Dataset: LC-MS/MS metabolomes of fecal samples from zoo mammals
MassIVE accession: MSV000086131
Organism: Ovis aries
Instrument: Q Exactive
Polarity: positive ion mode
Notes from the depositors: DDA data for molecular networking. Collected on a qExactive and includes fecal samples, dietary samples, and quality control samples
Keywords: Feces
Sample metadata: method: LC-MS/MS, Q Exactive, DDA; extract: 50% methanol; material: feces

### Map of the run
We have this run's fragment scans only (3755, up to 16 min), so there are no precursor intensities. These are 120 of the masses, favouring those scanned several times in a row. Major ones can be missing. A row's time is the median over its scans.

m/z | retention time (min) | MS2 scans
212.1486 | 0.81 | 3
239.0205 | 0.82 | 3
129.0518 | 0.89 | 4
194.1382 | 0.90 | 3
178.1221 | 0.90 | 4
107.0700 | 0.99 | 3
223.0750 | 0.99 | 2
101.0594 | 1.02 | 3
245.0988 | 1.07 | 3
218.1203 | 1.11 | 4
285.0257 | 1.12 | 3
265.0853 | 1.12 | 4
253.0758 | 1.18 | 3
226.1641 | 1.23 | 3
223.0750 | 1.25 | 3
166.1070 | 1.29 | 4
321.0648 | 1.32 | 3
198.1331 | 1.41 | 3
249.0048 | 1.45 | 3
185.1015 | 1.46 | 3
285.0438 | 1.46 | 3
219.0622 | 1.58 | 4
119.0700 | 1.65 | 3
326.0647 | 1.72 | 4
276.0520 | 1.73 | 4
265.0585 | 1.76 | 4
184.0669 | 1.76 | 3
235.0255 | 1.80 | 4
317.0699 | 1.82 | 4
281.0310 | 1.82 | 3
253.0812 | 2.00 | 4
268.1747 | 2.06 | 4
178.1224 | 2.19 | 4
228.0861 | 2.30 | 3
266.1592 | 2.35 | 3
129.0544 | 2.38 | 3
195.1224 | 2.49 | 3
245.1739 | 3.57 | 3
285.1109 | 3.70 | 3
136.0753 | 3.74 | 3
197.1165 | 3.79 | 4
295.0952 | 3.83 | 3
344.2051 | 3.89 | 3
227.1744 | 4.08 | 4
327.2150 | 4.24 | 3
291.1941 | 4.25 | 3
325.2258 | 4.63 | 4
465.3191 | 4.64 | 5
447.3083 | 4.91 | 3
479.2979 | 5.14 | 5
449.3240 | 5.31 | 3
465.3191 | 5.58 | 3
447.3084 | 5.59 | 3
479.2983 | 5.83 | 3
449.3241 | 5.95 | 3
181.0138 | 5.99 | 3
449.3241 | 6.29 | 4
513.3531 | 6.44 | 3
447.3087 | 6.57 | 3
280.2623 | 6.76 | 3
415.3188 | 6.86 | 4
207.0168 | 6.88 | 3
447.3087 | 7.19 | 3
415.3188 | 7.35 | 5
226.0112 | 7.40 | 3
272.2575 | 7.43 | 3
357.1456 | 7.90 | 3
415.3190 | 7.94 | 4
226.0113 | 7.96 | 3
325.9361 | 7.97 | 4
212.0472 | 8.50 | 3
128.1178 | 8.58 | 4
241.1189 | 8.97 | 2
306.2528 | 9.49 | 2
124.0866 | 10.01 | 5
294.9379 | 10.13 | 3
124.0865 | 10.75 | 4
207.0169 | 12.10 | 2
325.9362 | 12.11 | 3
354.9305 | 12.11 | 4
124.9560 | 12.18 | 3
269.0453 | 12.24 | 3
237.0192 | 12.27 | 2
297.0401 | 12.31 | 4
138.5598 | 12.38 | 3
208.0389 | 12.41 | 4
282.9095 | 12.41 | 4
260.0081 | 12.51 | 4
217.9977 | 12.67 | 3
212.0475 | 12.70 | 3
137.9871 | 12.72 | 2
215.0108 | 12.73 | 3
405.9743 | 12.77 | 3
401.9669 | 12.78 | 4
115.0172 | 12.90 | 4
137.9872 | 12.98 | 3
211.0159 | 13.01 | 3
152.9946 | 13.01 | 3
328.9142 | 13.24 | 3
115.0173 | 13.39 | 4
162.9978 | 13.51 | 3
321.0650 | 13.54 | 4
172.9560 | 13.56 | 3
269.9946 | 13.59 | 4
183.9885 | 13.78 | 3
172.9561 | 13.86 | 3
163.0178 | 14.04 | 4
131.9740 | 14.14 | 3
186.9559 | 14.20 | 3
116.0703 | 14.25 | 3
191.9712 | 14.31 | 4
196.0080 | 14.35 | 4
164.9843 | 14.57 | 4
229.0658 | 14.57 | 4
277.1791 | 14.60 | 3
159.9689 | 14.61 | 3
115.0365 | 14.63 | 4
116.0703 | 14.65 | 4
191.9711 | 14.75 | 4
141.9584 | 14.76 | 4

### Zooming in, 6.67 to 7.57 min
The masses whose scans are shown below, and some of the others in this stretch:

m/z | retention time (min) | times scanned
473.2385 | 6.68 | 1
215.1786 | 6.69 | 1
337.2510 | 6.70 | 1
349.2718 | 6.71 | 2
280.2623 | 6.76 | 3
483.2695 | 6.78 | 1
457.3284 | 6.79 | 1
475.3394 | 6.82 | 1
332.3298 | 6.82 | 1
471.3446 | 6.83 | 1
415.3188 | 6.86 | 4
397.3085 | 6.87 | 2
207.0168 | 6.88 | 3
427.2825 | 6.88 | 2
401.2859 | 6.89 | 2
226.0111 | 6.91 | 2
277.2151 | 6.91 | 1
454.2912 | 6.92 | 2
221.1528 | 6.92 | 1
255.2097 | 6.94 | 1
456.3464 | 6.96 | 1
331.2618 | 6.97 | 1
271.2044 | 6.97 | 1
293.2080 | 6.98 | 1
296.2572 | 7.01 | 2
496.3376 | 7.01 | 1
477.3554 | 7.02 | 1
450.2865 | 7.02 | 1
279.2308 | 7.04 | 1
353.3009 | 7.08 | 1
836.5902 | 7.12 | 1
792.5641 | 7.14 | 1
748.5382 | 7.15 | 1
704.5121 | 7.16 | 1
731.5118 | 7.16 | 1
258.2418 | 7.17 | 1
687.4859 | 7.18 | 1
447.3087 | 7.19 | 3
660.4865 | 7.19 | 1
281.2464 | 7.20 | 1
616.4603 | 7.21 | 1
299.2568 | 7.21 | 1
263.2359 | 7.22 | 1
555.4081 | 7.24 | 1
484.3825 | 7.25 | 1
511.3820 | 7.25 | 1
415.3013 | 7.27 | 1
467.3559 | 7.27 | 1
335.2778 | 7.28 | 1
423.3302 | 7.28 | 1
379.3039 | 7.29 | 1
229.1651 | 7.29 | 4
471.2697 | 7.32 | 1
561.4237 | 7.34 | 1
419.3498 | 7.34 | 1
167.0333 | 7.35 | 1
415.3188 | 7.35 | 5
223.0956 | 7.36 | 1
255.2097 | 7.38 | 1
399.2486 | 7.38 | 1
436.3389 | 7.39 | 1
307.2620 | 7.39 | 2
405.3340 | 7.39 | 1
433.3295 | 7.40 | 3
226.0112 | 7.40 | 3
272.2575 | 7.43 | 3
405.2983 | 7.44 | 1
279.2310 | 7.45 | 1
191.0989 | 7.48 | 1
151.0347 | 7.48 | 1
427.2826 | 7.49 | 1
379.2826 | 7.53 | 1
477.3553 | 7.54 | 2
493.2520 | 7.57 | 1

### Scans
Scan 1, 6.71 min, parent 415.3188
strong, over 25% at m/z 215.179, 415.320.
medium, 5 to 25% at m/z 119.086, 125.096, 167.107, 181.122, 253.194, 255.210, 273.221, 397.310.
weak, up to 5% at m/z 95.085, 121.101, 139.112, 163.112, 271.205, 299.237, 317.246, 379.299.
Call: Composition C27H43O3+; not identified further.
Annotated peaks:
- 95.085 C7H11+
- 119.086 C9H11+
- 121.101 C9H13+
- 125.096 C8H13O+
- 139.112 C9H15O+
- 163.112 C11H15O+
- 167.107 C10H15O2+
- 181.122 C11H17O2+
- 215.179 C16H23+
- 253.194 C19H25+
- 255.210 C19H27+
- 271.205 C19H27O+
- 273.221 C19H29O+
- 299.237 C21H31O+
- 379.299 C27H39O+
- 397.310 C27H41O2+
- 415.320 precursor

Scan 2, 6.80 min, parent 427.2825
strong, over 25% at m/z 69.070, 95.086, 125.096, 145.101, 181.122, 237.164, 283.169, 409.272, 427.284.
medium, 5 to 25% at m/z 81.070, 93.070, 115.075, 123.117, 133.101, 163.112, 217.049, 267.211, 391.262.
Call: Composition C27H39O4+; not identified further.
Annotated peaks:
- 69.070 C5H9+
- 81.070 C6H9+
- 93.070 C7H9+
- 95.086 C7H11+
- 115.075 C6H11O2+
- 123.117 C9H15+
- 125.096 C8H13O+
- 133.101 C10H13+
- 145.101 C11H13+
- 163.112 C11H15O+
- 181.122 C11H17O2+
- 217.049 C12H9O4+
- 237.164 C18H21+
- 267.211 C20H27+
- 283.169 C19H23O2+
- 391.262 C27H35O2+
- 409.272 C27H37O3+
- 427.284 precursor

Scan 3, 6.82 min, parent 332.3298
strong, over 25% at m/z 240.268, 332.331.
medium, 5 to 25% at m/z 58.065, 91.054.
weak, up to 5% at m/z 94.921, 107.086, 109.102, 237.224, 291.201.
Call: Composition C23H42N+; not identified further.
Annotated peaks:
- 58.065 C3H8N+
- 91.054 C7H7+
- 240.268 C16H34N+
- 332.331 precursor

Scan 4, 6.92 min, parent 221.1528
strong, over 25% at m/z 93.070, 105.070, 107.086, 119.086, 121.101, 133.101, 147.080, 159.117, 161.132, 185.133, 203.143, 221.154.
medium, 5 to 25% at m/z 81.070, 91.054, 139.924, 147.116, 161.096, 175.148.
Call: Composition C14H21O2+; not identified further.
Annotated peaks:
- 81.070 C6H9+
- 91.054 C7H7+
- 93.070 C7H9+
- 105.070 C8H9+
- 107.086 C8H11+
- 119.086 C9H11+
- 121.101 C9H13+
- 133.101 C10H13+
- 147.080 C10H11O+
- 147.116 C11H15+
- 159.117 C12H15+
- 161.096 C11H13O+
- 161.132 C12H17+
- 175.148 C13H19+
- 185.133 C14H17+
- 203.143 C14H19O+
- 221.154 precursor

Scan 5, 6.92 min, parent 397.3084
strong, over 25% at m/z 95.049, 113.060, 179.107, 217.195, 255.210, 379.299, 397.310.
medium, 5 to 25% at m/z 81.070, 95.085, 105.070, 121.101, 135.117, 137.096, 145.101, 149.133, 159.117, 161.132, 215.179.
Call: Composition C27H41O2+; not identified further.
Annotated peaks:
- 81.070 C6H9+
- 95.049 C6H7O+
- 95.085 C7H11+
- 105.070 C8H9+
- 113.060 C6H9O2+
- 121.101 C9H13+
- 135.117 C10H15+
- 137.096 C9H13O+
- 145.101 C11H13+
- 149.133 C11H17+
- 159.117 C12H15+
- 161.132 C12H17+
- 179.107 C11H15O2+
- 215.179 C16H23+
- 217.195 C16H25+
- 255.210 C19H27+
- 379.299 C27H39O+
- 397.310 precursor

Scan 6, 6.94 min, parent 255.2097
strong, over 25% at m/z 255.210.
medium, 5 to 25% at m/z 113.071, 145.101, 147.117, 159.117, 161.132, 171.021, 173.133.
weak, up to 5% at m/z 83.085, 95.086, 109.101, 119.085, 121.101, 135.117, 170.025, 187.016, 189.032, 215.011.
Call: Composition C19H27+; not identified further. Class: Steroids and steroid derivatives.
Annotated peaks:
- 83.085 C6H11+
- 95.086 C7H11+
- 109.101 C8H13+
- 119.085 C9H11+
- 121.101 C9H13+
- 135.117 C10H15+
- 145.101 C11H13+
- 147.117 C11H15+
- 159.117 C12H15+
- 161.132 C12H17+
- 173.133 C13H17+
- 255.210 precursor

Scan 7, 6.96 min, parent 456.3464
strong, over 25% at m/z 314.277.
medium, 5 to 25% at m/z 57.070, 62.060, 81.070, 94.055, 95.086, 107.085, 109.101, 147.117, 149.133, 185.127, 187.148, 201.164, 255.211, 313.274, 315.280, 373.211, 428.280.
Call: By mass alone: 149.133 C11H17+, 147.117 C11H15+, 109.101 C8H13+, 95.086 C7H11+, 81.070 C6H9+, 62.060 C2H8NO+, 57.070 C4H9+.

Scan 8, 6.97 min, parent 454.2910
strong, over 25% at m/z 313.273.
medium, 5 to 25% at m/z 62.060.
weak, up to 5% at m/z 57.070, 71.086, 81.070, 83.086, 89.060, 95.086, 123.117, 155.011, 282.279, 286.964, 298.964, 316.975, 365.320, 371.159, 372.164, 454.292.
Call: LPE 16:0, C21H44NO7P, [M+H]+; lysophosphatidylethanolamine by its class-specific fragments. Branching and the place of the chain on the backbone are not determined.
Annotated peaks:
- 62.060 C2H8NO+
- 89.060 C4H9O2+
- 282.279 C18H36NO+
- 313.273 C19H37O3+
- 454.292 precursor

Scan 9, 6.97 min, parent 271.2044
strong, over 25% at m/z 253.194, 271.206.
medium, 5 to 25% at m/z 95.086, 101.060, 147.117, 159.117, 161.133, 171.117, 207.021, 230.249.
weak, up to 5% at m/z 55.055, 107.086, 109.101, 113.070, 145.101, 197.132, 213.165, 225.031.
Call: Composition C19H27O+; not identified further. Class: Steroids and steroid derivatives.
Annotated peaks:
- 55.055 C4H7+
- 95.086 C7H11+
- 107.086 C8H11+
- 109.101 C8H13+
- 145.101 C11H13+
- 147.117 C11H15+
- 159.117 C12H15+
- 161.133 C12H17+
- 171.117 C13H15+
- 197.132 C15H17+
- 253.194 C19H25+
- 271.206 precursor

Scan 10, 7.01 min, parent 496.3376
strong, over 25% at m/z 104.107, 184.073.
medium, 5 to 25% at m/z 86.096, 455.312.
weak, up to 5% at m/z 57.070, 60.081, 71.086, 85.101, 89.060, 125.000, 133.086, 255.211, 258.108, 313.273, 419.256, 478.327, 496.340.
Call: Lipid: LPC 16:0 (C24H50NO7P, [M+H]+). The spectrum gives chain length, not branching or attachment site.
Annotated peaks:
- 86.096 C5H12N+
- 104.107 C5H14NO+
- 184.073 C5H15NO4P+
- 313.273 C19H37O3+
- 455.312 C22H48O7P+
- 496.340 precursor

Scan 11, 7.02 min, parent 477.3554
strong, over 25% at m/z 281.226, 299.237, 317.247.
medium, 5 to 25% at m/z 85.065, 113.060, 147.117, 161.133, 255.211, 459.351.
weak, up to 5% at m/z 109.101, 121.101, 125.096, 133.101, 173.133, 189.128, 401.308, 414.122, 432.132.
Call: C29H49O5+; most likely C29H48O5 as [M+H]+. No structure assigned.
Annotated peaks:
- 85.065 C5H9O+
- 113.060 C6H9O2+
- 147.117 C11H15+
- 161.133 C12H17+
- 255.211 C19H27+
- 299.237 C21H31O+
- 317.247 C21H33O2+

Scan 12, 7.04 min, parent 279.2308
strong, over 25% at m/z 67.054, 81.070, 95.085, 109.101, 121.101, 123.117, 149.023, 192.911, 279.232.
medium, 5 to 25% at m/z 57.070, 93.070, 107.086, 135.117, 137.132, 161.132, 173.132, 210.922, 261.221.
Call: Composition C18H31O2+; not identified further. Class: Fatty Acyls.
Annotated peaks:
- 57.070 C4H9+
- 67.054 C5H7+
- 81.070 C6H9+
- 93.070 C7H9+
- 95.085 C7H11+
- 107.086 C8H11+
- 109.101 C8H13+
- 121.101 C9H13+
- 123.117 C9H15+
- 135.117 C10H15+
- 137.132 C10H17+
- 161.132 C12H17+
- 261.221 C18H29O+
- 279.232 precursor

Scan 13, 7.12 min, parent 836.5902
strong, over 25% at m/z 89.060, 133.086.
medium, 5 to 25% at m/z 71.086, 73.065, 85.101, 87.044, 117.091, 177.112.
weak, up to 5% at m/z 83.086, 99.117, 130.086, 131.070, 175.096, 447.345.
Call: C40H86NO16+; most likely C40H82O16 as [M+NH4]+. No structure assigned.
Chance of each structure for C40H82O16 [M+NH4]+:
- CCCCCCCCCCOCCOCCOCCOCCOCCOCCOCCOCCOCCOCCOCCOCCOCCOCCOCCO (0.48)
- other (0.52)
Annotated peaks:
- 71.086 C5H11+
- 73.065 C4H9O+
- 85.101 C6H13+
- 87.044 C4H7O2+
- 89.060 C4H9O2+
- 117.091 C6H13O2+
- 133.086 C6H13O3+
- 177.112 C8H17O4+

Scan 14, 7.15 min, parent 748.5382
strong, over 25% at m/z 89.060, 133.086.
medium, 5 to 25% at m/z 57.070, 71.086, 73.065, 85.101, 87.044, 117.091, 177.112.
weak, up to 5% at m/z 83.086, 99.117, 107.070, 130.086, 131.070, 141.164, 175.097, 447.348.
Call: Tentatively CCCCCCCCCCOCCOCCOCCOCCOCCOCCOCCOCCOCCOCCOCCOCCOCCO or a related isomer (C36H74O14, [M+NH4]+). Class: Organooxygen compounds.
Annotated peaks:
- 57.070 C4H9+
- 71.086 C5H11+
- 73.065 C4H9O+
- 85.101 C6H13+
- 87.044 C4H7O2+
- 89.060 C4H9O2+
- 117.091 C6H13O2+
- 133.086 C6H13O3+
- 177.112 C8H17O4+

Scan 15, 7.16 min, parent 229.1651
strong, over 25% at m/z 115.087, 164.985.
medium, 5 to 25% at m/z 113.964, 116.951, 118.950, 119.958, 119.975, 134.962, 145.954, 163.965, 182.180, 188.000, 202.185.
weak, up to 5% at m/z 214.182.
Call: Composition C10H21N4O2+; not identified further.
Annotated peaks:
- 115.087 C5H11N2O+

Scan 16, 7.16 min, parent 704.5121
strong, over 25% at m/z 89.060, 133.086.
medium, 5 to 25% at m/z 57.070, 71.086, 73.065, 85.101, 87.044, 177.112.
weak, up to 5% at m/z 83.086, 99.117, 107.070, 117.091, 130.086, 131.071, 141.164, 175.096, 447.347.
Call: Tentatively CCCCCCCCCCOCCOCCOCCOCCOCCOCCOCCOCCOCCOCCOCCOCCO or a related isomer (C34H70O13, [M+NH4]+). Class: Organooxygen compounds.
Annotated peaks:
- 57.070 C4H9+
- 71.086 C5H11+
- 73.065 C4H9O+
- 85.101 C6H13+
- 87.044 C4H7O2+
- 89.060 C4H9O2+
- 117.091 C6H13O2+
- 133.086 C6H13O3+
- 177.112 C8H17O4+

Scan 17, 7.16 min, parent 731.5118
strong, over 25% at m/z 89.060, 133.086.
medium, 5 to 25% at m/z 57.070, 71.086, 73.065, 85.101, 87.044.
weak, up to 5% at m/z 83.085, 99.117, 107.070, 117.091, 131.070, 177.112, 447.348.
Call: Elutes with scan 14, and the two masses fit one molecule, C36H74O14, as [M+NH4]+ there and [M+H]+ here. The ion is then C36H75O14+.
Annotated peaks:
- 57.070 C4H9+
- 71.086 C5H11+
- 73.065 C4H9O+
- 85.101 C6H13+
- 87.044 C4H7O2+
- 89.060 C4H9O2+
- 117.091 C6H13O2+
- 133.086 C6H13O3+

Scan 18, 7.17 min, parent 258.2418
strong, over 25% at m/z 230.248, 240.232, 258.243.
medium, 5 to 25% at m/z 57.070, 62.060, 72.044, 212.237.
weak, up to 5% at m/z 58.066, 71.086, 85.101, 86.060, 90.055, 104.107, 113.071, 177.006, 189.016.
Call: Composition C15H32NO2+; not identified further. Class: Carboxylic acids and derivatives.
Annotated peaks:
- 57.070 C4H9+
- 62.060 C2H8NO+
- 72.044 C3H6NO+
- 212.237 C14H30N+
- 230.248 C14H32NO+
- 240.232 C15H30NO+
- 258.243 precursor

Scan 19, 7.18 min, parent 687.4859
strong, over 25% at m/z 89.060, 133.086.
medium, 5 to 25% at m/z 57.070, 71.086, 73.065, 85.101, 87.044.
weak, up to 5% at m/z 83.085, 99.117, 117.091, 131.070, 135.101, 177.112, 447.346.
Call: Elutes with scan 16, and together they fit one molecule, C34H70O13, as [M+NH4]+ there and [M+H]+ here. The ion is then C34H71O13+.
Annotated peaks:
- 57.070 C4H9+
- 71.086 C5H11+
- 73.065 C4H9O+
- 85.101 C6H13+
- 87.044 C4H7O2+
- 89.060 C4H9O2+
- 117.091 C6H13O2+
- 133.086 C6H13O3+
- 177.112 C8H17O4+

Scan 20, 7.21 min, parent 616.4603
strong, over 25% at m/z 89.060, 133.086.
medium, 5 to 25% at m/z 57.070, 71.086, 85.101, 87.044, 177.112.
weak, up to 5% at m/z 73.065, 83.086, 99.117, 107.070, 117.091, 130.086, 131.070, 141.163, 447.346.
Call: C30H66NO11+; most likely C30H62O11 as [M+NH4]+. No structure assigned. Class: Organooxygen compounds.
Chance of each structure for C30H62O11 [M+NH4]+:
- CCCCCCCCCCOCCOCCOCCOCCOCCOCCOCCOCCOCCOCCO (0.46)
- other (0.54)
Annotated peaks:
- 57.070 C4H9+
- 71.086 C5H11+
- 85.101 C6H13+
- 87.044 C4H7O2+
- 89.060 C4H9O2+
- 133.086 C6H13O3+
- 177.112 C8H17O4+

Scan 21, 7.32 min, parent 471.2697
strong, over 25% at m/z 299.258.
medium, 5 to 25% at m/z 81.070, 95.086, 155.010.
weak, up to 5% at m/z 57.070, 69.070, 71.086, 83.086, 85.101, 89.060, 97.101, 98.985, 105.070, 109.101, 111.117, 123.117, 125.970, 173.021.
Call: [M+H]+ of LPG 15:0, C21H43O9P.
Annotated peaks:
- 81.070 C6H9+
- 95.086 C7H11+
- 155.010 C3H8O5P+
- 299.258 C18H35O3+

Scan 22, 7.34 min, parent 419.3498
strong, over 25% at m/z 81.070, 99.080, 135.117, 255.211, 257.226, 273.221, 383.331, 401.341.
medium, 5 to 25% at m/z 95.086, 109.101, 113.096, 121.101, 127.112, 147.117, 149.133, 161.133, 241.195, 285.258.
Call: Composition C27H47O3+; not identified further. Class: Steroids and steroid derivatives.
Annotated peaks:
- 81.070 C6H9+
- 95.086 C7H11+
- 99.080 C6H11O+
- 109.101 C8H13+
- 113.096 C7H13O+
- 121.101 C9H13+
- 127.112 C8H15O+
- 135.117 C10H15+
- 147.117 C11H15+
- 149.133 C11H17+
- 161.133 C12H17+
- 257.226 C19H29+
- 273.221 C19H29O+
- 285.258 C21H33+
- 383.331 C27H43O+
- 401.341 C27H45O2+

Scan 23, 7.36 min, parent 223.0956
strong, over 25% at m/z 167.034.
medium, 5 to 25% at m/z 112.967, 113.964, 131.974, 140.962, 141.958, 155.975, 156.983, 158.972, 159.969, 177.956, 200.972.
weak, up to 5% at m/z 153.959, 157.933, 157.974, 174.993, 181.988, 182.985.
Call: C12H15O4+; most likely C12H14O4 as [M+H]+. No structure assigned. Much of the strong signal is not assigned to this ion.

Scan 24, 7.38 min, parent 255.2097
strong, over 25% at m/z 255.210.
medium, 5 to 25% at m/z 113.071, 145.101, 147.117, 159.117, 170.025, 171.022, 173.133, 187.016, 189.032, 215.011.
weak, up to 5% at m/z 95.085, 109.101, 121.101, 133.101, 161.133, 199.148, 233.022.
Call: Composition C19H27+; not identified further. A better scan would help confirm this.
Annotated peaks:
- 95.085 C7H11+
- 109.101 C8H13+
- 121.101 C9H13+
- 133.101 C10H13+
- 145.101 C11H13+
- 147.117 C11H15+
- 159.117 C12H15+
- 161.133 C12H17+
- 173.133 C13H17+
- 199.148 C15H19+
- 255.210 precursor

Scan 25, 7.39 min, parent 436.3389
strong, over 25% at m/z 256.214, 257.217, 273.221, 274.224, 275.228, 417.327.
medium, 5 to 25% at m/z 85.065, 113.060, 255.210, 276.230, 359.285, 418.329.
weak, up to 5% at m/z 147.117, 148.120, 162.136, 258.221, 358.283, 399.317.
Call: By mass alone: 113.060 C6H9O2+, 85.065 C5H9O+.

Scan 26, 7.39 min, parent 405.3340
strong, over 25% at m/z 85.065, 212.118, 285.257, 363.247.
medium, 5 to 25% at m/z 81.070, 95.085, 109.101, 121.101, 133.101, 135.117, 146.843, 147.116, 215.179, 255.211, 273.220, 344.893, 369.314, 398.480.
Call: Ion formula probably C26H45O3+.
Chance of each structure for C26H44O3 [M+H]+:
- CC(C)(O)CCC(C)(O)C1CCC2C3CC=C4CC(O)CCC4(C)C3CCC21C (0.16)
- CC(CCCC(C)(C)O)C1CCC2C(=CC=C3CC(O)CC(O)C3)CCCC21C (0.12)
- CC12CCC3C(CCC4CC(OC5CCCOC5)CCC43C)C1CCC2CCO (0.09)
- CC(C)CCC(O)C(O)C1CCC2C3CC=C4CC(O)CCC4(C)C3CCC12C (0.05)
- other (0.58)
Annotated peaks:
- 81.070 C6H9+
- 85.065 C5H9O+
- 95.085 C7H11+
- 109.101 C8H13+
- 121.101 C9H13+
- 133.101 C10H13+
- 135.117 C10H15+
- 147.116 C11H15+
- 215.179 C16H23+
- 285.257 C21H33+
- 369.314 C26H41O+

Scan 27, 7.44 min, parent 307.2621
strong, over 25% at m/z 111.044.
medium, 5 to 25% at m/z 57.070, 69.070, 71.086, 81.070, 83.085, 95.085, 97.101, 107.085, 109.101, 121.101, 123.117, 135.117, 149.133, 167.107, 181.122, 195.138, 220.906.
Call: Composition C20H35O2+; not identified further.
Annotated peaks:
- 57.070 C4H9+
- 69.070 C5H9+
- 71.086 C5H11+
- 81.070 C6H9+
- 83.085 C6H11+
- 95.085 C7H11+
- 97.101 C7H13+
- 107.085 C8H11+
- 109.101 C8H13+
- 111.044 C6H7O2+
- 121.101 C9H13+
- 123.117 C9H15+
- 135.117 C10H15+
- 149.133 C11H17+
- 167.107 C10H15O2+
- 181.122 C11H17O2+
- 195.138 C12H19O2+

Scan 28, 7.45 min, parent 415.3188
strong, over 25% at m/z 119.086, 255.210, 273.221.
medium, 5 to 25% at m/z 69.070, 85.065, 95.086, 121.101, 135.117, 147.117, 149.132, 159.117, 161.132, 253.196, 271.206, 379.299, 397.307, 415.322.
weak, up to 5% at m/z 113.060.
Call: Composition C27H43O3+; not identified further.
Annotated peaks:
- 69.070 C5H9+
- 85.065 C5H9O+
- 95.086 C7H11+
- 113.060 C6H9O2+
- 119.086 C9H11+
- 121.101 C9H13+
- 135.117 C10H15+
- 147.117 C11H15+
- 149.132 C11H17+
- 159.117 C12H15+
- 161.132 C12H17+
- 253.196 C19H25+
- 255.210 C19H27+
- 271.206 C19H27O+
- 273.221 C19H29O+
- 379.299 C27H39O+
- 415.322 precursor

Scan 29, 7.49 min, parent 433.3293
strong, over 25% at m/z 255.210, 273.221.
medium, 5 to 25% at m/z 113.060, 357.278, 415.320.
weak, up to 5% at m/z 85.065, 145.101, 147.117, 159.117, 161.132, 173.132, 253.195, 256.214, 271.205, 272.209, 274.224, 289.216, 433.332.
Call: Composition C27H45O4+; not identified further.
Annotated peaks:
- 85.065 C5H9O+
- 113.060 C6H9O2+
- 147.117 C11H15+
- 161.132 C12H17+
- 255.210 C19H27+
- 273.221 C19H29O+
- 357.278 C24H37O2+
- 415.320 C27H43O3+
- 433.332 precursor

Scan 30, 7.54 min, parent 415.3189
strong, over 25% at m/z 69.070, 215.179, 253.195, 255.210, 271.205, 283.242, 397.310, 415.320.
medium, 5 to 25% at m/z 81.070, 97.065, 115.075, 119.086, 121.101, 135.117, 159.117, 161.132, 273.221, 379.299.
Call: Level 3: related to the [M+H]+ ion of 24-oxocholesterol (LMST01010133), CC(C)C(=O)CCC(C)C1CCC2C3CC=C4CC(O)CCC4(C)C3CCC12C, with +O -H2 (+13.9793 Da). (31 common, 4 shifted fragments) That gives C27H42O3 ([M+H]+). The scaffold is a hypothesis.
Annotated peaks:
- 69.070 C5H9+
- 81.070 C6H9+
- 119.086 C9H11+
- 121.101 C9H13+
- 135.117 C10H15+
- 159.117 C12H15+
- 161.132 C12H17+
- 215.179 C16H23+
- 253.195 C19H25+
- 255.210 C19H27+
- 271.205 C19H27O+
- 273.221 C19H29O+
- 283.242 C21H31+
- 379.299 C27H39O+
- 397.310 C27H41O2+
- 415.320 precursor

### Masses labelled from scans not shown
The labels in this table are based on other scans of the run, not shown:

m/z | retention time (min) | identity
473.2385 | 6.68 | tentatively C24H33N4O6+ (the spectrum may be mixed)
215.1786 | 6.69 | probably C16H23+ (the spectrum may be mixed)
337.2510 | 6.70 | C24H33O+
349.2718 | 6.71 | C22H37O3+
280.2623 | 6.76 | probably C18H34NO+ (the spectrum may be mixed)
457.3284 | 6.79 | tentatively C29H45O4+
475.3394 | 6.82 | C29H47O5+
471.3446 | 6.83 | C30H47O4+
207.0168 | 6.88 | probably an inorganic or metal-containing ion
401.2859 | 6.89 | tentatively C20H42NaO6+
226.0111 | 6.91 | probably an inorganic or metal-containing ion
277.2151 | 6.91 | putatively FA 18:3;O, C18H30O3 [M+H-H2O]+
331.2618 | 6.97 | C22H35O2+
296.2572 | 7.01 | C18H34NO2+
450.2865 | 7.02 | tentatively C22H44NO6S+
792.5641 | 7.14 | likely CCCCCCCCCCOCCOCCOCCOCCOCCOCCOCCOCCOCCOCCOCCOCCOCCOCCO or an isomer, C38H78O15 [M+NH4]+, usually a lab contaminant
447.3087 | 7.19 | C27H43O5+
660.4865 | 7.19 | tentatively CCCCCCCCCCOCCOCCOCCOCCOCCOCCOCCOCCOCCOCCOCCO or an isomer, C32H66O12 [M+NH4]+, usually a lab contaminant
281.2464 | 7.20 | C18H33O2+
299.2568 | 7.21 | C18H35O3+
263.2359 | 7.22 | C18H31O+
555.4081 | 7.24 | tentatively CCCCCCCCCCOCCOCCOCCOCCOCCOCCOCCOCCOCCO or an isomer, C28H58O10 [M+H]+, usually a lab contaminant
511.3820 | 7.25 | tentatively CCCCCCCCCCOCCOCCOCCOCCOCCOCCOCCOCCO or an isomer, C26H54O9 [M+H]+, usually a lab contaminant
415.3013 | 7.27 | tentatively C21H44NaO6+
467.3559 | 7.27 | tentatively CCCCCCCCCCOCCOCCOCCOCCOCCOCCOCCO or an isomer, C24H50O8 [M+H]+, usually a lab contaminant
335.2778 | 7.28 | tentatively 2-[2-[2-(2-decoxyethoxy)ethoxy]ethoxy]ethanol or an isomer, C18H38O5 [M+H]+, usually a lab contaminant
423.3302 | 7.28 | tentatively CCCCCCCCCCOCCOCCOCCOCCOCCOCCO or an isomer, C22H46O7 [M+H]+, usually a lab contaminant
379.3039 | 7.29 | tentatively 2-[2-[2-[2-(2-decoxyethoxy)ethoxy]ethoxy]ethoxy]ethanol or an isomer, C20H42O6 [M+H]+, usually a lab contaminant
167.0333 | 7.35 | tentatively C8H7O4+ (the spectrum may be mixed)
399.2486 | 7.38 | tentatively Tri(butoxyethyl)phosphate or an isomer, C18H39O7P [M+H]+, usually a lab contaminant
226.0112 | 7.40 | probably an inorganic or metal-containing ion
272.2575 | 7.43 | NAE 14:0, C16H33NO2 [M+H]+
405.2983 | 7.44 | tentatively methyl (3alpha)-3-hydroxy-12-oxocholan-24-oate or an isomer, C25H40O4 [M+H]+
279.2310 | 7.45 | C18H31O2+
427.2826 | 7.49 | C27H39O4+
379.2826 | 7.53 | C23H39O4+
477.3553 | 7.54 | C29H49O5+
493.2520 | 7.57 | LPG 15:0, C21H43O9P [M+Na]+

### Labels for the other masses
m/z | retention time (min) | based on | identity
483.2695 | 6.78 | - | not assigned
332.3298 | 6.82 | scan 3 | C23H42N+
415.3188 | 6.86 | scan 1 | C27H43O3+
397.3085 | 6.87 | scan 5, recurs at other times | C27H41O2+ (perhaps background, or a peak's tail)
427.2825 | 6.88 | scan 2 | C27H39O4+
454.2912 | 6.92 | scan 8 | LPE 16:0, C21H44NO7P [M+H]+
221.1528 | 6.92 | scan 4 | C14H21O2+
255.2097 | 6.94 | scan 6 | C19H27+
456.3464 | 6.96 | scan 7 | not assigned
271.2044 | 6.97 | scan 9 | C19H27O+
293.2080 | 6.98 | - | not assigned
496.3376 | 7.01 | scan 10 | LPC 16:0, C24H50NO7P [M+H]+
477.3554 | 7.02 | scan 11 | probably C29H48O5 [M+H]+
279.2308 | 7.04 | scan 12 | C18H31O2+
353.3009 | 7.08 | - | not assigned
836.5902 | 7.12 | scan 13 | probably C40H82O16 [M+NH4]+, in a PEG-type series, so probably a contaminant
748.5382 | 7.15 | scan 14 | tentatively CCCCCCCCCCOCCOCCOCCOCCOCCOCCOCCOCCOCCOCCOCCOCCOCCO or an isomer, C36H74O14 [M+NH4]+, usually a lab contaminant
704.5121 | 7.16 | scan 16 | tentatively CCCCCCCCCCOCCOCCOCCOCCOCCOCCOCCOCCOCCOCCOCCOCCO or an isomer, C34H70O13 [M+NH4]+, usually a lab contaminant
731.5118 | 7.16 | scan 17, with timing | probably [M+H]+ of the molecule that gives 748.5382 (C36H74O14), usually a lab contaminant
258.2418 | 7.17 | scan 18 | C15H32NO2+
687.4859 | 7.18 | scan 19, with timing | probably [M+H]+ of the molecule that gives 704.5121 (C34H70O13), usually a lab contaminant
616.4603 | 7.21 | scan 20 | probably C30H62O11 [M+NH4]+, in a PEG-type series, so probably a contaminant
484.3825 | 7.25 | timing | probably [M+NH4]+ of the molecule that gives 467.3559 (tentatively CCCCCCCCCCOCCOCCOCCOCCOCCOCCOCCO or an isomer), usually a lab contaminant
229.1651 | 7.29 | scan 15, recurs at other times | C10H21N4O2+ (perhaps background, or a peak's tail)
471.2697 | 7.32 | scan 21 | LPG 15:0, C21H43O9P [M+H]+
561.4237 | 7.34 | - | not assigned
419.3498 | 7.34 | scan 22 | C27H47O3+
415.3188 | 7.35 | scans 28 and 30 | probably C27H42O3 [M+H]+
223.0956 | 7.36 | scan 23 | probably C12H14O4 [M+H]+ (the spectrum may be mixed)
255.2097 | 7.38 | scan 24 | probably C19H27+
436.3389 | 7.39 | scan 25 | not assigned
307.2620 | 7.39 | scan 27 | C20H35O2+
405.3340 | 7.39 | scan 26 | tentatively C26H45O3+
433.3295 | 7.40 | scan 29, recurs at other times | C27H45O4+ (perhaps background, or a peak's tail)
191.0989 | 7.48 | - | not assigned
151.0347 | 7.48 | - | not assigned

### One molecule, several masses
- At 7.15 min, 2 masses probably come from one molecule, tentatively CCCCCCCCCCOCCOCCOCCOCCOCCOCCOCCOCCOCCOCCOCCOCCOCCO or an isomer (C36H74O14), usually a lab contaminant: 748.5382 [M+NH4]+ and 731.5118 [M+H]+.
- At 7.16 min, 2 masses probably come from one molecule, tentatively CCCCCCCCCCOCCOCCOCCOCCOCCOCCOCCOCCOCCOCCOCCOCCO or an isomer (C34H70O13), usually a lab contaminant: 704.5121 [M+NH4]+ and 687.4859 [M+H]+.
- At 7.27 min, 2 masses probably come from one molecule, tentatively CCCCCCCCCCOCCOCCOCCOCCOCCOCCOCCO or an isomer (C24H50O8), usually a lab contaminant: 467.3559 [M+H]+ and 484.3825 [M+NH4]+.